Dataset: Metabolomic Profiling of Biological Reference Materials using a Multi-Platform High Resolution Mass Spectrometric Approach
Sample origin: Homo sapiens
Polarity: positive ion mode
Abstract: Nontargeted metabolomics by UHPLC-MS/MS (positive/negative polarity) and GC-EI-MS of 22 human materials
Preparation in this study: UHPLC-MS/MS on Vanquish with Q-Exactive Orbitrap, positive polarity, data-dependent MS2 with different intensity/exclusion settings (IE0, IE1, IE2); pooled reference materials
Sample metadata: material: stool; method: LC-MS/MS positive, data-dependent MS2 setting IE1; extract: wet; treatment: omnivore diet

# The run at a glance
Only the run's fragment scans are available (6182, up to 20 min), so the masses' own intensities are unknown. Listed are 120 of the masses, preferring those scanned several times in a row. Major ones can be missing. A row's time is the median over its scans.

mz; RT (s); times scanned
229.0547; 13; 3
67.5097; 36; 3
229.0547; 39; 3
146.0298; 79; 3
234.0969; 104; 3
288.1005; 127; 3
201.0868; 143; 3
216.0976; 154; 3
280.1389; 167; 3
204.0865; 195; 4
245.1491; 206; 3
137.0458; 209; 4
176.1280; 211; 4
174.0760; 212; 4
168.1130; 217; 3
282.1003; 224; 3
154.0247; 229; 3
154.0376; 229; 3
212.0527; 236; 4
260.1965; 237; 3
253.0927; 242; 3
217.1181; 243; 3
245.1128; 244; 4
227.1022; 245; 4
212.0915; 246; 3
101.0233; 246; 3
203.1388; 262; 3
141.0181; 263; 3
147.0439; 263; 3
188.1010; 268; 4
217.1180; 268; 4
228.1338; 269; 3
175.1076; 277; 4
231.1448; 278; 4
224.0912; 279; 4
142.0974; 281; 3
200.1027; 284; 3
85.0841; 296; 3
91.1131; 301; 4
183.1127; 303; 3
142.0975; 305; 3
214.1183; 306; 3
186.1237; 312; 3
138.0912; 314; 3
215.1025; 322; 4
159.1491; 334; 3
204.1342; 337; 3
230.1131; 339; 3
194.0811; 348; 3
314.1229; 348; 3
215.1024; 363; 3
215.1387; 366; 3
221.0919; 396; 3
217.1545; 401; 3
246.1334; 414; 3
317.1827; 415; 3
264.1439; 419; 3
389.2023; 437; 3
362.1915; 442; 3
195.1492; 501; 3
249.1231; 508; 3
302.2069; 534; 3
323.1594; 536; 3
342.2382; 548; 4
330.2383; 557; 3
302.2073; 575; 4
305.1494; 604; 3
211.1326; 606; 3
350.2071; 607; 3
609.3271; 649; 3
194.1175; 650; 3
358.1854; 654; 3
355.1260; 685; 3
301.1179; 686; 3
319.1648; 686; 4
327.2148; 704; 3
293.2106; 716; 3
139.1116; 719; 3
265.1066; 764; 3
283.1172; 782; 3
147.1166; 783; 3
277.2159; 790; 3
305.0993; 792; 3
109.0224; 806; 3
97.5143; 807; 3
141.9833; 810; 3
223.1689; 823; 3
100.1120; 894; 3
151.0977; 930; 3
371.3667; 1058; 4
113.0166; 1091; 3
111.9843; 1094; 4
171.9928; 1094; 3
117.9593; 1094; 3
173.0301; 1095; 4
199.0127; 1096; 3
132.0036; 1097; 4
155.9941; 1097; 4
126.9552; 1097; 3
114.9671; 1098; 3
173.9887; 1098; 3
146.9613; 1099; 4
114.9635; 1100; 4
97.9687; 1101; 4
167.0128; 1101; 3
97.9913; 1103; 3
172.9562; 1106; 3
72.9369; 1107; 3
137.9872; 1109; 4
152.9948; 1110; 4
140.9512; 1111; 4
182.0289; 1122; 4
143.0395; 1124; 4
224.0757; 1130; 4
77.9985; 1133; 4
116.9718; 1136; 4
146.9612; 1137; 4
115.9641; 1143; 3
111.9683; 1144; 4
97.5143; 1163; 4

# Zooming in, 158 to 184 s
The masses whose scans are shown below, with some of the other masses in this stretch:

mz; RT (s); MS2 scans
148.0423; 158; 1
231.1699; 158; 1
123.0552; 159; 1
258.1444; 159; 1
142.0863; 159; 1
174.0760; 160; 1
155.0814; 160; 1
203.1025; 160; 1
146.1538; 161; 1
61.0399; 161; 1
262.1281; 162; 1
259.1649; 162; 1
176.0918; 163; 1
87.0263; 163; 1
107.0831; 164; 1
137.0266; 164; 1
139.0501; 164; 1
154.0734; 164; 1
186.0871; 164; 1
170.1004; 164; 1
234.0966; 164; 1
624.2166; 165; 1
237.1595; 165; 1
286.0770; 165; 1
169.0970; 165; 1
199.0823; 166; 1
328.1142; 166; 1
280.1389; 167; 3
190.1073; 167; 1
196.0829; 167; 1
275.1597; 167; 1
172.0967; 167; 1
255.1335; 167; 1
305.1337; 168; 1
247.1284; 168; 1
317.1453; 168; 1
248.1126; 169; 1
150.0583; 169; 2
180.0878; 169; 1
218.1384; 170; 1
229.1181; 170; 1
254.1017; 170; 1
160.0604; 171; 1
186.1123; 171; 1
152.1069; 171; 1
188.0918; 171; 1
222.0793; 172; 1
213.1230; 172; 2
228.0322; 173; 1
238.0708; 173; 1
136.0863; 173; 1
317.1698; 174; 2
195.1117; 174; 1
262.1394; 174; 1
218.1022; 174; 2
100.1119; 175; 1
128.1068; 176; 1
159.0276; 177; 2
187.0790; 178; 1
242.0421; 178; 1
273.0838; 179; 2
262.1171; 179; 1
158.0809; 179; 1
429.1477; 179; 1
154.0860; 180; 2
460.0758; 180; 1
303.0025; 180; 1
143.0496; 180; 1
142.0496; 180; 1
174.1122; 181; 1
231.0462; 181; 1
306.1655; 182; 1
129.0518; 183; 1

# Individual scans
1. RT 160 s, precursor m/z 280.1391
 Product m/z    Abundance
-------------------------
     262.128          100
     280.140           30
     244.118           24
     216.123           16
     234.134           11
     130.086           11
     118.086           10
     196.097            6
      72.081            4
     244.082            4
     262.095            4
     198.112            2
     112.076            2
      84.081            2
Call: Level 3: related to the [M+H]+ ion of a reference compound, CC(CO)NC(C=O)C(O)C(O)C(O)CO, with +C2H2O (+42.0106 Da). Likely C11H21NO7, observed as [M+H]+. Treat the relationship as a lead only.
Peaks: 280.140 C11H22NO7+ (precursor) | 262.128 C11H20NO6+ (H2O lost) | 244.118 C11H18NO5+ (2 H2O lost) | 216.123 C10H18NO4+ (CH2O2 + H2O lost) | 198.112 C10H16NO3+ | 196.097 C10H14NO3+ | 130.086 C6H12NO2+ (C5H10O5 lost) | 118.086 C5H12NO2+ (C6H10O5 lost) | 112.076 C6H10NO+ (C5H12O6 lost) | 84.081 C5H10N+ (C6H12O7 lost)

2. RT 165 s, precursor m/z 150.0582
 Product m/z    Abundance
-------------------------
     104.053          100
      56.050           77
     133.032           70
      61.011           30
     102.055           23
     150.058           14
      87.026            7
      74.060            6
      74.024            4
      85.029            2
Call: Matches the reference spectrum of Methionine. Formula C5H11NO2S, ion [M+H]+, structure C(CC(N)C(=O)O)SC. Isomers are not excluded.
Peaks: 150.058 C5H12NO2S+ (precursor) | 133.032 C5H9O2S+ (NH3 lost) | 104.053 C4H10NS+ (CH2O2 lost) | 102.055 C4H8NO2+ (CH4S lost) | 87.026 C4H7S+ (CH5NO2 lost) | 85.029 C4H5O2+ | 74.060 C3H8NO+ (C2H4OS lost) | 74.024 C2H4NO2+ (C3H8S lost) | 61.011 C2H5S+ (C3H7NO2 lost) | 56.050 C3H6N+ (C2H6O2S lost)

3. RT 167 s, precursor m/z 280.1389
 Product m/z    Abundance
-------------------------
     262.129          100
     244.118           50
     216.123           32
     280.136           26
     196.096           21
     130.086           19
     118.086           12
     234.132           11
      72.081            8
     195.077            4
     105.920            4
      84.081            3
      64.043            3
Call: Likely formula C11H21NO7 ([M+H]+, ion C11H22NO7+). Likely class: Carboxylic acids and derivatives.
Peaks: 280.136 C11H22NO7+ (precursor) | 262.129 C11H20NO6+ (H2O lost) | 244.118 C11H18NO5+ (2 H2O lost) | 216.123 C10H18NO4+ (CH2O2 + H2O lost) | 196.096 C10H14NO3+ | 130.086 C6H12NO2+ (C5H10O5 lost) | 118.086 C5H12NO2+ (C6H10O5 lost) | 72.081 C4H10N+
Candidates for C11H21NO7 [M+H]+, with the chance of each: N-(1-Deoxy-1-fructosyl)valine, CC(C)C(NCC1(O)OC(CO)C(O)C1O)C(=O)O 0.15 | CC(C)C(NCC(=O)C(O)C(O)C(O)CO)C(=O)O 0.08 | N-(1-deoxy-fructopyranos-1-yl)-valine betaine, CC(C)C(NCC1(O)OCC(O)C(O)C1O)C(=O)O 0.07 | something else 0.70

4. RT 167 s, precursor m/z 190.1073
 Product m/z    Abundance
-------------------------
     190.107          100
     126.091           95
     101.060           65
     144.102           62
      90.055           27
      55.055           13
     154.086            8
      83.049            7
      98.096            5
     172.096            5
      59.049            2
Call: The ion is C8H16NO4+.
Peaks: 190.107 C8H16NO4+ (precursor) | 172.096 C8H14NO3+ (H2O lost) | 154.086 C8H12NO2+ (2 H2O lost) | 144.102 C7H14NO2+ (CH2O2 lost) | 126.091 C7H12NO+ (CH2O2 + H2O lost) | 101.060 C5H9O2+ (C3H7NO2 lost) | 98.096 C6H12N+ (C2H4O4 lost) | 90.055 C3H8NO2+ (C5H8O2 lost) | 83.049 C5H7O+ (C3H9NO3 lost) | 55.055 C4H7+ (C4H9NO4 lost)

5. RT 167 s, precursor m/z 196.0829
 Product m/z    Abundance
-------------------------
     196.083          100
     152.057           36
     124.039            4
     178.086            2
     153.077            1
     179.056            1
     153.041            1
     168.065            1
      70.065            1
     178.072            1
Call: Likely formula C7H9N5O2 ([M+H]+, ion C7H10N5O2+). Likely class: Imidazopyrimidines.
Peaks: 196.083 C7H10N5O2+ (precursor) | 152.057 C5H6N5O+ (C2H4O lost)
Candidates for C7H9N5O2 [M+H]+, with the chance of each: 2-amino-7-(2-hydroxyethyl)-1H-purin-6-one, Nc1nc2ncn(CCO)c2c(=O)[nH]1 0.06 | 2-amino-9-(2-hydroxyethyl)-1H-purin-6-one, Nc1nc2c(ncn2CCO)c(=O)[nH]1 0.05 | something else 0.89

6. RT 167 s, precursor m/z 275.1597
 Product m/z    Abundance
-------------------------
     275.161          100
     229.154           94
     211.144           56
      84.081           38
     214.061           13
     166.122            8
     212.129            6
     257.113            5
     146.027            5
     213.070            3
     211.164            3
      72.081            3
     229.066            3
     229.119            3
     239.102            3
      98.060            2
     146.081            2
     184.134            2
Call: Likely formula C12H22N2O5 ([M+H]+, ion C12H23N2O5+).
Peaks: 275.161 C12H23N2O5+ (precursor) | 229.154 C11H21N2O3+ (CH2O2 lost) | 212.129 C11H18NO3+ (CH5NO2 lost) | 211.144 C11H19N2O2+ (CH2O2 + H2O lost) | 166.122 C10H16NO+ (C2H7NO4 lost) | 84.081 C5H10N+ (C7H13NO5 lost)

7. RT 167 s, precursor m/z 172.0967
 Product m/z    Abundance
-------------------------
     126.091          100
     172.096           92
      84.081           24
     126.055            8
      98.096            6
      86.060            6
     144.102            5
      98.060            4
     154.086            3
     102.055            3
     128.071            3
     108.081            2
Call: The ion is C8H14NO3+.
Peaks: 172.096 C8H14NO3+ (precursor) | 144.102 C7H14NO2+ (CO lost) | 126.091 C7H12NO+ (CH2O2 lost) | 126.055 C6H8NO2+ (C2H6O lost) | 98.096 C6H12N+ (C2H2O3 lost) | 86.060 C4H8NO+ (C4H6O2 lost) | 84.081 C5H10N+ (C3H4O3 lost)

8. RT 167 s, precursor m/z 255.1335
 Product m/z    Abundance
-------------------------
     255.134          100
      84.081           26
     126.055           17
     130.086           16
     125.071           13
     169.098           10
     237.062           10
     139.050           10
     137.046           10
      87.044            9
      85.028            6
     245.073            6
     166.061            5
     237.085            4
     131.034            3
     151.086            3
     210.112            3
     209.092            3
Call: Likely formula C12H18N2O4 ([M+H]+, ion C12H19N2O4+).
Peaks: 255.134 C12H19N2O4+ (precursor) | 210.112 C11H16NO3+ (CH3NO lost) | 209.092 C10H13N2O3+ (C2H6O lost) | 169.098 C8H13N2O2+ (C4H6O2 lost) | 151.086 C8H11N2O+ (C4H8O3 lost) | 139.050 C6H7N2O2+ (C6H12O2 lost) | 137.046 C7H7NO2+• | 131.034 C5H7O4+ (C7H12N2 lost) | 130.086 C6H12NO2+ (C6H7NO2 lost) | 126.055 C6H8NO2+ (C6H11NO2 lost) | 125.071 C6H9N2O+ (C6H10O3 lost) | 87.044 C4H7O2+ (C8H12N2O2 lost) | 85.028 C4H5O2+ (C8H14N2O2 lost) | 84.081 C5H10N+ (C7H9NO4 lost)
Candidates for C12H18N2O4 [M+H]+, with the chance of each: Pyridosine, Cc1cc(=O)c(O)cn1CCCCC(N)C(=O)O 0.14 | Furosine, NC(CCCCNCC(=O)c1ccco1)C(=O)O 0.04 | something else 0.82

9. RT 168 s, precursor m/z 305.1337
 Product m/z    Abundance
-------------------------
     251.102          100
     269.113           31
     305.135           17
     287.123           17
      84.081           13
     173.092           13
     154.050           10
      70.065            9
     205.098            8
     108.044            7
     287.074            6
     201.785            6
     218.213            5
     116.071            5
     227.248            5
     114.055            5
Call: The ion is C12H21N2O7+.
Peaks: 305.135 C12H21N2O7+ (precursor) | 287.123 C12H19N2O6+ (H2O lost) | 269.113 C12H17N2O5+ (2 H2O lost) | 251.102 C12H15N2O4+ (3 H2O lost) | 173.092 C7H13N2O3+ (C5H8O4 lost) | 154.050 C7H8NO3+ (C5H13NO4 lost) | 116.071 C5H10NO2+ (C7H11NO5 lost) | 114.055 C5H8NO2+ (C7H13NO5 lost) | 108.044 C6H6NO+ (C6H15NO6 lost) | 84.081 C5H10N+ | 70.065 C4H8N+

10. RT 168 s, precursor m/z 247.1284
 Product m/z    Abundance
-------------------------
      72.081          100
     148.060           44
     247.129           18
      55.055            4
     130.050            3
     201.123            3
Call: Level 2: Val-Glu | C10H18N2O5 | [M+H]+ | CC(C)C(N)C(=O)NC(CCC(=O)O)C(=O)O.
Peaks: 247.129 C10H19N2O5+ (precursor) | 148.060 C5H10NO4+ (piece *NC(CCC(=O)O)C(=O)O) | 130.050 C5H8NO3+ (C5H11NO2 lost) | 72.081 C4H10N+ valine immonium | 55.055 C4H7+ (C6H12N2O5 lost)

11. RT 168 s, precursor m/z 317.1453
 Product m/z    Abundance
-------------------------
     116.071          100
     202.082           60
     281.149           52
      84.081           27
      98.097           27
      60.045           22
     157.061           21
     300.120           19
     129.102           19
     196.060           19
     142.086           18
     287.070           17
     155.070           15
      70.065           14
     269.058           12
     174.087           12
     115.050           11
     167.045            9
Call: [M+H]+ of C12H20N4O6; probably Ser-Asn-Pro, NC(=O)CC(NC(=O)C(N)CO)C(=O)N1CCCC1C(=O)O or a near isomer.
Peaks: 202.082 C7H12N3O4+ (C5H9NO2 lost) | 196.060 C9H10NO4+ (C3H11N3O2 lost) | 174.087 C6H12N3O3+ (C6H9NO3 lost) | 167.045 C7H7N2O3+ (C5H14N2O3 lost) | 157.061 C6H9N2O3+ (C6H12N2O3 lost) | 155.070 C8H11O3+ (C4H10N4O3 lost) | 142.086 C7H12NO2+ (C5H9N3O4 lost) | 129.102 C6H13N2O+ (C6H8N2O5 lost) | 116.071 C5H10NO2+ | 115.050 C4H7N2O2+ | 98.097 C6H12N+ | 84.081 C5H10N+ | 70.065 C4H8N+ | 60.045 C2H6NO+

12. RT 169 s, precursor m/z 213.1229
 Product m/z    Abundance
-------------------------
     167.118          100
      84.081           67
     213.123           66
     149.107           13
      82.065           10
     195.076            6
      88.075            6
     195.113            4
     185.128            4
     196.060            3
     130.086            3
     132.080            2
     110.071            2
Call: Likely formula C10H16N2O3 ([M+H]+, ion C10H17N2O3+).
Peaks: 213.123 C10H17N2O3+ (precursor) | 167.118 C9H15N2O+ (CH2O2 lost) | 149.107 C9H13N2+ (CH2O2 + H2O lost) | 88.075 C4H10NO+ (C6H7NO2 lost) | 84.081 C5H10N+ (C5H7NO3 lost) | 82.065 C5H8N+ (C5H9NO3 lost)

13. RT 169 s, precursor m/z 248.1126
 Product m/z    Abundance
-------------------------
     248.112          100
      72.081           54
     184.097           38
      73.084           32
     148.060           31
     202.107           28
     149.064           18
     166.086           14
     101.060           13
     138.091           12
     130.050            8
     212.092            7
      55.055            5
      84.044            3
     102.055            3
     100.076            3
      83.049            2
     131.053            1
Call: Likely formula C10H17NO6 ([M+H]+, ion C10H18NO6+).
Peaks: 248.112 C10H18NO6+ (precursor) | 212.092 C10H14NO4+ (2 H2O lost) | 202.107 C9H16NO4+ (CH2O2 lost) | 184.097 C9H14NO3+ (CH2O2 + H2O lost) | 166.086 C9H12NO2+ | 148.060 C5H10NO4+ (C5H8O2 lost) | 138.091 C8H12NO+ (C2H6O5 lost) | 130.050 C5H8NO3+ (C5H10O3 lost) | 102.055 C4H8NO2+ (C6H10O4 lost) | 101.060 C5H9O2+ (C5H9NO4 lost) | 100.076 C5H10NO+ (C5H8O5 lost) | 84.044 C4H6NO+ (C6H12O5 lost) | 83.049 C5H7O+ (C5H11NO5 lost) | 72.081 C4H10N+ (C6H8O6 lost) | 55.055 C4H7+ (C6H11NO6 lost)

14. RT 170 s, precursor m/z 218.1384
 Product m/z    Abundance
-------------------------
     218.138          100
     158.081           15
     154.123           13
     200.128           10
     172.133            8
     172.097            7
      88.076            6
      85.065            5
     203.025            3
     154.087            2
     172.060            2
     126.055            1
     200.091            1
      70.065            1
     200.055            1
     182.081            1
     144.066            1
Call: The ion is C10H20NO4+.
Peaks: 218.138 C10H20NO4+ (precursor) | 200.128 C10H18NO3+ (H2O lost) | 172.133 C9H18NO2+ (CH2O2 lost) | 172.097 C8H14NO3+ (C2H6O lost) | 158.081 C7H12NO3+ (C3H8O lost) | 154.123 C9H16NO+ (CH2O2 + H2O lost) | 154.087 C8H12NO2+ | 88.076 C4H10NO+ (C6H10O3 lost) | 85.065 C5H9O+ (C5H11NO3 lost) | 70.065 C4H8N+ (C6H12O4 lost)

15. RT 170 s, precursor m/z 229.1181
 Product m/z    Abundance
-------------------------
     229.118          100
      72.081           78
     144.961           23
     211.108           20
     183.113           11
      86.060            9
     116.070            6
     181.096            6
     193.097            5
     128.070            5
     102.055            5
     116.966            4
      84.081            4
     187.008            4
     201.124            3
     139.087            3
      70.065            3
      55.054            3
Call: The ion is C10H17N2O4+. Likely class: Carboxylic acids and derivatives.
Peaks: 229.118 C10H17N2O4+ (precursor) | 211.108 C10H15N2O3+ (H2O lost) | 201.124 C9H17N2O3+ (CO lost) | 193.097 C10H13N2O2+ (2 H2O lost) | 183.113 C9H15N2O2+ (CH2O2 lost) | 181.096 C9H13N2O2+ (CH4O2 lost) | 139.087 C7H11N2O+ (C3H6O3 lost) | 128.070 C6H10NO2+ (C4H7NO2 lost) | 116.070 C5H10NO2+ (C5H7NO2 lost) | 102.055 C4H8NO2+ (C6H9NO2 lost) | 86.060 C4H8NO+ (C6H9NO3 lost) | 84.081 C5H10N+ (C5H7NO4 lost) | 72.081 C4H10N+ (C6H7NO4 lost)

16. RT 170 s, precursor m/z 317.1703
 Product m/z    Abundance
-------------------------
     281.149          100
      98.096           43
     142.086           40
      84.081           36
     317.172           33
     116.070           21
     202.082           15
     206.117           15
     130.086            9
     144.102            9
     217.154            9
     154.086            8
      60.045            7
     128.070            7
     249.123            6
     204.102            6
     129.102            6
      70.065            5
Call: Best formula C14H24N2O6 as [M+H]+; not identified further.
Peaks: 317.172 C14H25N2O6+ (precursor) | 281.149 C14H21N2O4+ (2 H2O lost) | 249.123 C13H17N2O3+ | 217.154 C10H21N2O3+ (C4H4O3 lost) | 206.117 C12H16NO2+ | 204.102 C12H14NO2+ | 154.086 C8H12NO2+ (C6H13NO4 lost) | 144.102 C7H14NO2+ (C7H11NO4 lost) | 142.086 C7H12NO2+ (C7H13NO4 lost) | 130.086 C6H12NO2+ (C8H13NO4 lost) | 129.102 C6H13N2O+ (C8H12O5 lost) | 128.070 C6H10NO2+ (C8H15NO4 lost) | 116.070 C5H10NO2+ | 98.096 C6H12N+ | 84.081 C5H10N+ | 70.065 C4H8N+ | 60.045 C2H6NO+

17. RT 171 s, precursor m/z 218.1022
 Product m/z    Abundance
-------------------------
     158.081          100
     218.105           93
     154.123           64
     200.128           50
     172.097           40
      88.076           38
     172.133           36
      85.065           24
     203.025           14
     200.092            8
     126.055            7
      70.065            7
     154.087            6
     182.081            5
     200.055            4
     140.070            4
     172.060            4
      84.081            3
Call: Likely formula C9H15NO5 ([M+H]+, ion C9H16NO5+).
Peaks: 218.105 C9H16NO5+ (precursor) | 200.092 C9H14NO4+ (H2O lost) | 182.081 C9H12NO3+ (2 H2O lost) | 172.097 C8H14NO3+ (CH2O2 lost) | 158.081 C7H12NO3+ (C2H4O2 lost) | 154.087 C8H12NO2+ (CH2O2 + H2O lost) | 126.055 C6H8NO2+ (C3H8O3 lost) | 88.076 C4H10NO+ (C5H6O4 lost) | 85.065 C5H9O+ (C4H7NO4 lost) | 70.065 C4H8N+ (C5H8O5 lost)
Candidates for C9H15NO5 [M+H]+, with the chance of each: CC(=O)CC(C)NC(CC(=O)O)C(=O)O 0.10 | 2-(2-hydroxypiperidin-1-yl)butanedioic acid, O=C(O)CC(C(=O)O)N1CCCCC1O 0.03 | something else 0.87

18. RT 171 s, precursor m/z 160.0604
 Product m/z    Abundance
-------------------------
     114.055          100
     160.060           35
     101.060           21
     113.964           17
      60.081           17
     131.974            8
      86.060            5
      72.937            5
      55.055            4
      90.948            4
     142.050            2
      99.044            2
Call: Likely formula C6H9NO4 ([M+H]+, ion C6H10NO4+).
Peaks: 160.060 C6H10NO4+ (precursor) | 114.055 C5H8NO2+ (CH2O2 lost) | 101.060 C5H9O2+ (CHNO2 lost) | 86.060 C4H8NO+ (C2H2O3 lost) | 60.081 C3H10N+ (C3O4 lost)
Candidates for C6H9NO4 [M+H]+, with the chance of each: O=C(O)C1CCC(C(=O)O)N1 0.35 | CC1(C(=O)O)CC(C(=O)O)N1 (in silico) 0.07 | something else 0.58

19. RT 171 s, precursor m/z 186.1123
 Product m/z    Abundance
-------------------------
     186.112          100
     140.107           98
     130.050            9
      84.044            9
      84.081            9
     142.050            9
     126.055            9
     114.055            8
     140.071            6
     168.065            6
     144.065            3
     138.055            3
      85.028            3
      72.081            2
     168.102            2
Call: Likely formula C9H15NO3 ([M+H]+, ion C9H16NO3+).
Peaks: 186.112 C9H16NO3+ (precursor) | 142.050 C6H8NO3+ (C3H8 lost) | 140.107 C8H14NO+ (CH2O2 lost) | 140.071 C7H10NO2+ (C2H6O lost) | 130.050 C5H8NO3+ (C4H8 lost) | 126.055 C6H8NO2+ (C3H8O lost) | 114.055 C5H8NO2+ (C4H8O lost) | 84.081 C5H10N+ (C4H6O3 lost) | 84.044 C4H6NO+ (C5H10O2 lost)

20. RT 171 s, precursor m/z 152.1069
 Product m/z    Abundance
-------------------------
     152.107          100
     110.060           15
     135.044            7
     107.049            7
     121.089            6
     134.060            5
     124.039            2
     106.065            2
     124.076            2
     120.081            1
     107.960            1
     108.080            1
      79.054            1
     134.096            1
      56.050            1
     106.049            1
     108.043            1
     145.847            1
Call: Likely formula C9H13NO ([M+H]+, ion C9H14NO+).
Peaks: 152.107 C9H14NO+ (precursor) | 134.096 C9H12N+ (H2O lost) | 124.076 C7H10NO+ (C2H4 lost) | 121.089 C8H11N+• | 120.081 C8H10N+ (CH4O lost) | 110.060 C6H8NO+ (C3H6 lost) | 108.080 C7H10N+ (C2H4O lost) | 107.049 C7H7O+ (C2H7N lost) | 106.065 C7H8N+ (C2H6O lost) | 79.054 C6H7+ (C3H7NO lost) | 56.050 C3H6N+ (C6H8O lost)

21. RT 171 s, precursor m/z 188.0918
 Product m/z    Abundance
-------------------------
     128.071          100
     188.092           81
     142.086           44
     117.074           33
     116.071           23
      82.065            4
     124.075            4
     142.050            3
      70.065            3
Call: Likely formula C8H13NO4 ([M+H]+, ion C8H14NO4+).
Peaks: 188.092 C8H14NO4+ (precursor) | 142.086 C7H12NO2+ (CH2O2 lost) | 128.071 C6H10NO2+ (C2H4O2 lost) | 116.071 C5H10NO2+ (C3H4O2 lost) | 82.065 C5H8N+ (C3H6O4 lost)
Candidates for C8H13NO4 [M+H]+, with the chance of each: 1-(2-carboxyethyl)pyrrolidine-2-carboxylic acid, O=C(O)CCN1CCCC1C(=O)O 0.45 | 6-(carboxymethyl)piperidine-2-carboxylic acid, O=C(O)CC1CCCC(C(=O)O)N1 0.03 | something else 0.52

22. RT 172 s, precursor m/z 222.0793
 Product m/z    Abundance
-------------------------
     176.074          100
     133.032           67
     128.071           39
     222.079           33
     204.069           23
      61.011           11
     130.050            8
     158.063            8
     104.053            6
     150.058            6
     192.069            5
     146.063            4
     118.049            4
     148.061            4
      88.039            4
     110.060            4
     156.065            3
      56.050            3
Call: Likely formula C8H15NO4S ([M+H]+, ion C8H16NO4S+).
Peaks: 222.079 C8H16NO4S+ (precursor) | 204.069 C8H14NO3S+ (H2O lost) | 192.069 C7H14NO3S+ (CH2O lost) | 176.074 C7H14NO2S+ (CH2O2 lost) | 158.063 C7H12NOS+ (CH2O2 + H2O lost) | 150.058 C5H12NO2S+ (C3H4O2 lost) | 148.061 C5H10NO4+ (C3H6S lost) | 146.063 C6H12NOS+ (C2H4O3 lost) | 133.032 C5H9O2S+ (C3H7NO2 lost) | 130.050 C5H8NO3+ (C3H8OS lost) | 128.071 C6H10NO2+ (C2H6O2S lost) | 118.049 C4H8NO3+ (C4H8OS lost) | 104.053 C4H10NS+ (C4H6O4 lost) | 61.011 C2H5S+ (C6H11NO4 lost)

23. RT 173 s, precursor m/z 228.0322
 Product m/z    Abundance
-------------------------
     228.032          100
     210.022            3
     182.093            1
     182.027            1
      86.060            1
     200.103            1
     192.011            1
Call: Formula C9H9NO4S ([M+H]+), rings plus double bonds: 6. No structure assigned.
Peaks: 228.032 C9H10NO4S+ (precursor) | 210.022 C9H8NO3S+ (H2O lost) | 192.011 C9H6NO2S+ (2 H2O lost) | 182.027 C8H8NO2S+ (CH2O2 lost)

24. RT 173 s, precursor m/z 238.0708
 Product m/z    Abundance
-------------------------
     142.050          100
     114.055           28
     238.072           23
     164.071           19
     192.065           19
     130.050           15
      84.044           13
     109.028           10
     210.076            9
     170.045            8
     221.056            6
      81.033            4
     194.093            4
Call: [M+H]+ of C11H11NO5; a weak lead is O=C(CN1C(=O)CCC1C(=O)O)c1ccco1 or something close to it.
Peaks: 238.072 C11H12NO5+ (precursor) | 210.076 C10H12NO4+ (CO lost) | 192.065 C10H10NO3+ (CH2O2 lost) | 170.045 C7H8NO4+ (C4H4O lost) | 164.071 C9H10NO2+ (C2H2O3 lost) | 142.050 C6H8NO3+ (C5H4O2 lost) | 130.050 C5H8NO3+ (C6H4O2 lost) | 114.055 C5H8NO2+ (C6H4O3 lost) | 109.028 C6H5O2+ (C5H7NO3 lost) | 84.044 C4H6NO+ (C7H6O4 lost) | 81.033 C5H5O+ (C6H7NO4 lost)
Candidates for C11H11NO5 [M+H]+, with the chance of each: O=C(CN1C(=O)CCC1C(=O)O)c1ccco1 0.39 | something else 0.61

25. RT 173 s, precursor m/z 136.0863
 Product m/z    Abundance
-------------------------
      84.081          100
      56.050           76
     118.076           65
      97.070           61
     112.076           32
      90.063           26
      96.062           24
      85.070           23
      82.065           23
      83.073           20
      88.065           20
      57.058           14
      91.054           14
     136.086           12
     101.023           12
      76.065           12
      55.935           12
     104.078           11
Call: Mass differences fit H2O to 118.076, C2H4O2 to 76.065. Low-mass fragments fit 91.054 C7H7+, 84.081 C5H10N+, 82.065 C5H8N+, 56.050 C3H6N+. Formula: undetermined. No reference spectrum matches.

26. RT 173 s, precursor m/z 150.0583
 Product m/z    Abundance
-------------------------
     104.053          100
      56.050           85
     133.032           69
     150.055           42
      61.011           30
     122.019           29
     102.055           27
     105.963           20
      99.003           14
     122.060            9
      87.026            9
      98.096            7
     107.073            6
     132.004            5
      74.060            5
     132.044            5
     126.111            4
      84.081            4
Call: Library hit: Methionine; C5H11NO2S; [M+H]+; CSCCC(N)C(=O)O.
Peaks: 133.032 C5H9O2S+ (NH3 lost) | 104.053 C4H10NS+ (CH2O2 lost) | 102.055 C4H8NO2+ (CH4S lost) | 87.026 C4H7S+ (CH5NO2 lost) | 74.060 C3H8NO+ (C2H4OS lost) | 61.011 C2H5S+ (C3H7NO2 lost) | 56.050 C3H6N+ (C2H6O2S lost)

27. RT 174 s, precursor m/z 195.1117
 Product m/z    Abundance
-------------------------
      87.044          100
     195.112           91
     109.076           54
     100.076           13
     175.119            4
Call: The ion is C10H15N2O2+.
Peaks: 195.112 C10H15N2O2+ (precursor) | 109.076 C6H9N2+ (C4H6O2 lost) | 100.076 C5H10NO+ (C5H5NO lost) | 87.044 C4H7O2+ (C6H8N2 lost)

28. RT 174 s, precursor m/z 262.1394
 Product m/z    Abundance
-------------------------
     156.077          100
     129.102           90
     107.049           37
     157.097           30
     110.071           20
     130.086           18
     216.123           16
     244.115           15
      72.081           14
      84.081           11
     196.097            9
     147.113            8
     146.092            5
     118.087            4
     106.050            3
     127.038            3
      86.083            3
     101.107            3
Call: Likely formula C10H19N3O5 ([M+H]+, ion C10H20N3O5+).
Peaks: 157.097 C7H13N2O2+ (C3H7NO3 lost) | 156.077 C6H10N3O2+ (C4H10O3 lost) | 147.113 C6H15N2O2+ (C4H5NO3 lost) | 146.092 C5H12N3O2+ (C5H8O3 lost) | 130.086 C6H12NO2+ (C4H8N2O3 lost) | 129.102 C6H13N2O+ (C4H7NO4 lost) | 118.087 C5H12NO2+ (C5H8N2O3 lost) | 110.071 C5H8N3+ (C5H12O5 lost) | 107.049 C7H7O+ | 84.081 C5H10N+ (C5H10N2O5 lost) | 72.081 C4H10N+ (C6H10N2O5 lost)
Candidates for C10H19N3O5 [M+H]+, with the chance of each: Gly-Val-Ser, CC(C)C(NC(=O)CN)C(=O)NC(CO)C(=O)O 0.10 | something else 0.90

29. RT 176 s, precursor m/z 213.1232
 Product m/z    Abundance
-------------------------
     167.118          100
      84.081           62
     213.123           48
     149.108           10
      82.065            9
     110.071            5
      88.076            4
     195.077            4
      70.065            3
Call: Likely formula C10H16N2O3 ([M+H]+, ion C10H17N2O3+). Likely class: Carboxylic acids and derivatives.
Peaks: 213.123 C10H17N2O3+ (precursor) | 167.118 C9H15N2O+ (CH2O2 lost) | 149.108 C9H13N2+ (CH2O2 + H2O lost) | 88.076 C4H10NO+ (C6H7NO2 lost) | 84.081 C5H10N+ (C5H7NO3 lost) | 82.065 C5H8N+ (C5H9NO3 lost)

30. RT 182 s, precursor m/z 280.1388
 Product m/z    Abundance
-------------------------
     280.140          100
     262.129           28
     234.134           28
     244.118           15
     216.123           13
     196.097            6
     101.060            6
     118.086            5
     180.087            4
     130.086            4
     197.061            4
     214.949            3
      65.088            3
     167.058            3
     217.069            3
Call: Likely formula C11H21NO7 ([M+H]+, ion C11H22NO7+). Likely class: Carboxylic acids and derivatives.
Peaks: 280.140 C11H22NO7+ (precursor) | 262.129 C11H20NO6+ (H2O lost) | 244.118 C11H18NO5+ (2 H2O lost) | 234.134 C10H20NO5+ (CH2O2 lost) | 216.123 C10H18NO4+ (CH2O2 + H2O lost) | 196.097 C10H14NO3+ | 180.087 C6H14NO5+ (C5H8O2 lost) | 167.058 C8H9NO3+• | 130.086 C6H12NO2+ (C5H10O5 lost) | 118.086 C5H12NO2+ (C6H10O5 lost) | 101.060 C5H9O2+ (C6H13NO5 lost)

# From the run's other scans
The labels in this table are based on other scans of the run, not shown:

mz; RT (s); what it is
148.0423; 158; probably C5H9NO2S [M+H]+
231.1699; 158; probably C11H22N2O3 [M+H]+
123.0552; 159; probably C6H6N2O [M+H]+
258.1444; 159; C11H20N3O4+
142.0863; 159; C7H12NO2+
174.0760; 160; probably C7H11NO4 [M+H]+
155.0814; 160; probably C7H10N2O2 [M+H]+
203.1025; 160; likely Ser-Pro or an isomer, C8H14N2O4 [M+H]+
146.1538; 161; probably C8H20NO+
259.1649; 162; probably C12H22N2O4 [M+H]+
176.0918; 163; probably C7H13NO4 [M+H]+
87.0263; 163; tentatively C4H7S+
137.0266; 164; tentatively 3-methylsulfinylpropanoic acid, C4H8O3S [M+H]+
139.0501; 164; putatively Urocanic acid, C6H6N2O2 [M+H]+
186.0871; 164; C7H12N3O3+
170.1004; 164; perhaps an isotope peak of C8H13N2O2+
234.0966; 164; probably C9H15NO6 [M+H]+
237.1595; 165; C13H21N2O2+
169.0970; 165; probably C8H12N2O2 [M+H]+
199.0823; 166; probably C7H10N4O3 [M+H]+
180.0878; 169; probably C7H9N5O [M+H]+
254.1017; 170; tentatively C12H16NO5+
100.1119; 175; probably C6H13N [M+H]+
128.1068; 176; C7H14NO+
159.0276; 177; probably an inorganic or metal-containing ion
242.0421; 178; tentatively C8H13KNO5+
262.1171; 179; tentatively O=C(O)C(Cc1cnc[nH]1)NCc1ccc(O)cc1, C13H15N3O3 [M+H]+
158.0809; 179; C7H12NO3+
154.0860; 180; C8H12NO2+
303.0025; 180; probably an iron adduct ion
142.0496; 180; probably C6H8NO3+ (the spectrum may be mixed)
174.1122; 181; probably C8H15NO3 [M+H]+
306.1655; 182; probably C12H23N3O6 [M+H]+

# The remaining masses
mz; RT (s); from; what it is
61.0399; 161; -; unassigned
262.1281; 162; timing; probably [M+H-H2O]+ of the molecule that gives 280.1389 (C11H21NO7)
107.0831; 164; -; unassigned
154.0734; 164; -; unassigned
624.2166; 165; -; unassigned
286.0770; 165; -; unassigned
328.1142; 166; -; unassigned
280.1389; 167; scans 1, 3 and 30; probably C11H21NO7 [M+H]+
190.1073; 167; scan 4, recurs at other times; C8H16NO4+ (perhaps background, or a peak's tail)
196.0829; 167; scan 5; probably C7H9N5O2 [M+H]+
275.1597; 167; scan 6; probably C12H22N2O5 [M+H]+
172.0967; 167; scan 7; C8H14NO3+
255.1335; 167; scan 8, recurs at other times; probably C12H18N2O4 [M+H]+ (perhaps background, or a peak's tail)
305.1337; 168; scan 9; C12H21N2O7+
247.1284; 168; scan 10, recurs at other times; putatively Val-Glu, C10H18N2O5 [M+H]+ (perhaps background, or a peak's tail)
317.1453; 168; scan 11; likely Ser-Asn-Pro or an isomer, C12H20N4O6 [M+H]+
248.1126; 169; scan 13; probably C10H17NO6 [M+H]+
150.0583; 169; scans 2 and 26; putatively Methionine, C5H11NO2S [M+H]+
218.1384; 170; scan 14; C10H20NO4+
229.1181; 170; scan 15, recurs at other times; C10H17N2O4+ (perhaps background, or a peak's tail)
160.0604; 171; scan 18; probably C6H9NO4 [M+H]+
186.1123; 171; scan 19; probably C9H15NO3 [M+H]+
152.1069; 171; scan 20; probably C9H13NO [M+H]+
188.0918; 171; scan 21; probably C8H13NO4 [M+H]+
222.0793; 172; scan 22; probably C8H15NO4S [M+H]+
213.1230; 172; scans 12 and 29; probably C10H16N2O3 [M+H]+
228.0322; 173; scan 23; probably C9H9NO4S [M+H]+
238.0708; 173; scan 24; tentatively O=C(CN1C(=O)CCC1C(=O)O)c1ccco1 or an isomer, C11H11NO5 [M+H]+
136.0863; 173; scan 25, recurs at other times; unassigned (perhaps background, or a peak's tail)
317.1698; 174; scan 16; probably C14H24N2O6 [M+H]+
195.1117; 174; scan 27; C10H15N2O2+
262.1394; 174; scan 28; probably C10H19N3O5 [M+H]+
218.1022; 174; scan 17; probably C9H15NO5 [M+H]+
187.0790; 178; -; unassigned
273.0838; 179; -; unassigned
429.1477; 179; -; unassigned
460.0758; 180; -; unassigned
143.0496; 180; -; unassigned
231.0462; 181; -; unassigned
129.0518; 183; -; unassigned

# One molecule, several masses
- At 167 s, 2 masses probably come from one molecule, C11H21NO7: 280.1389 [M+H]+ and 262.1281 [M+H-H2O]+.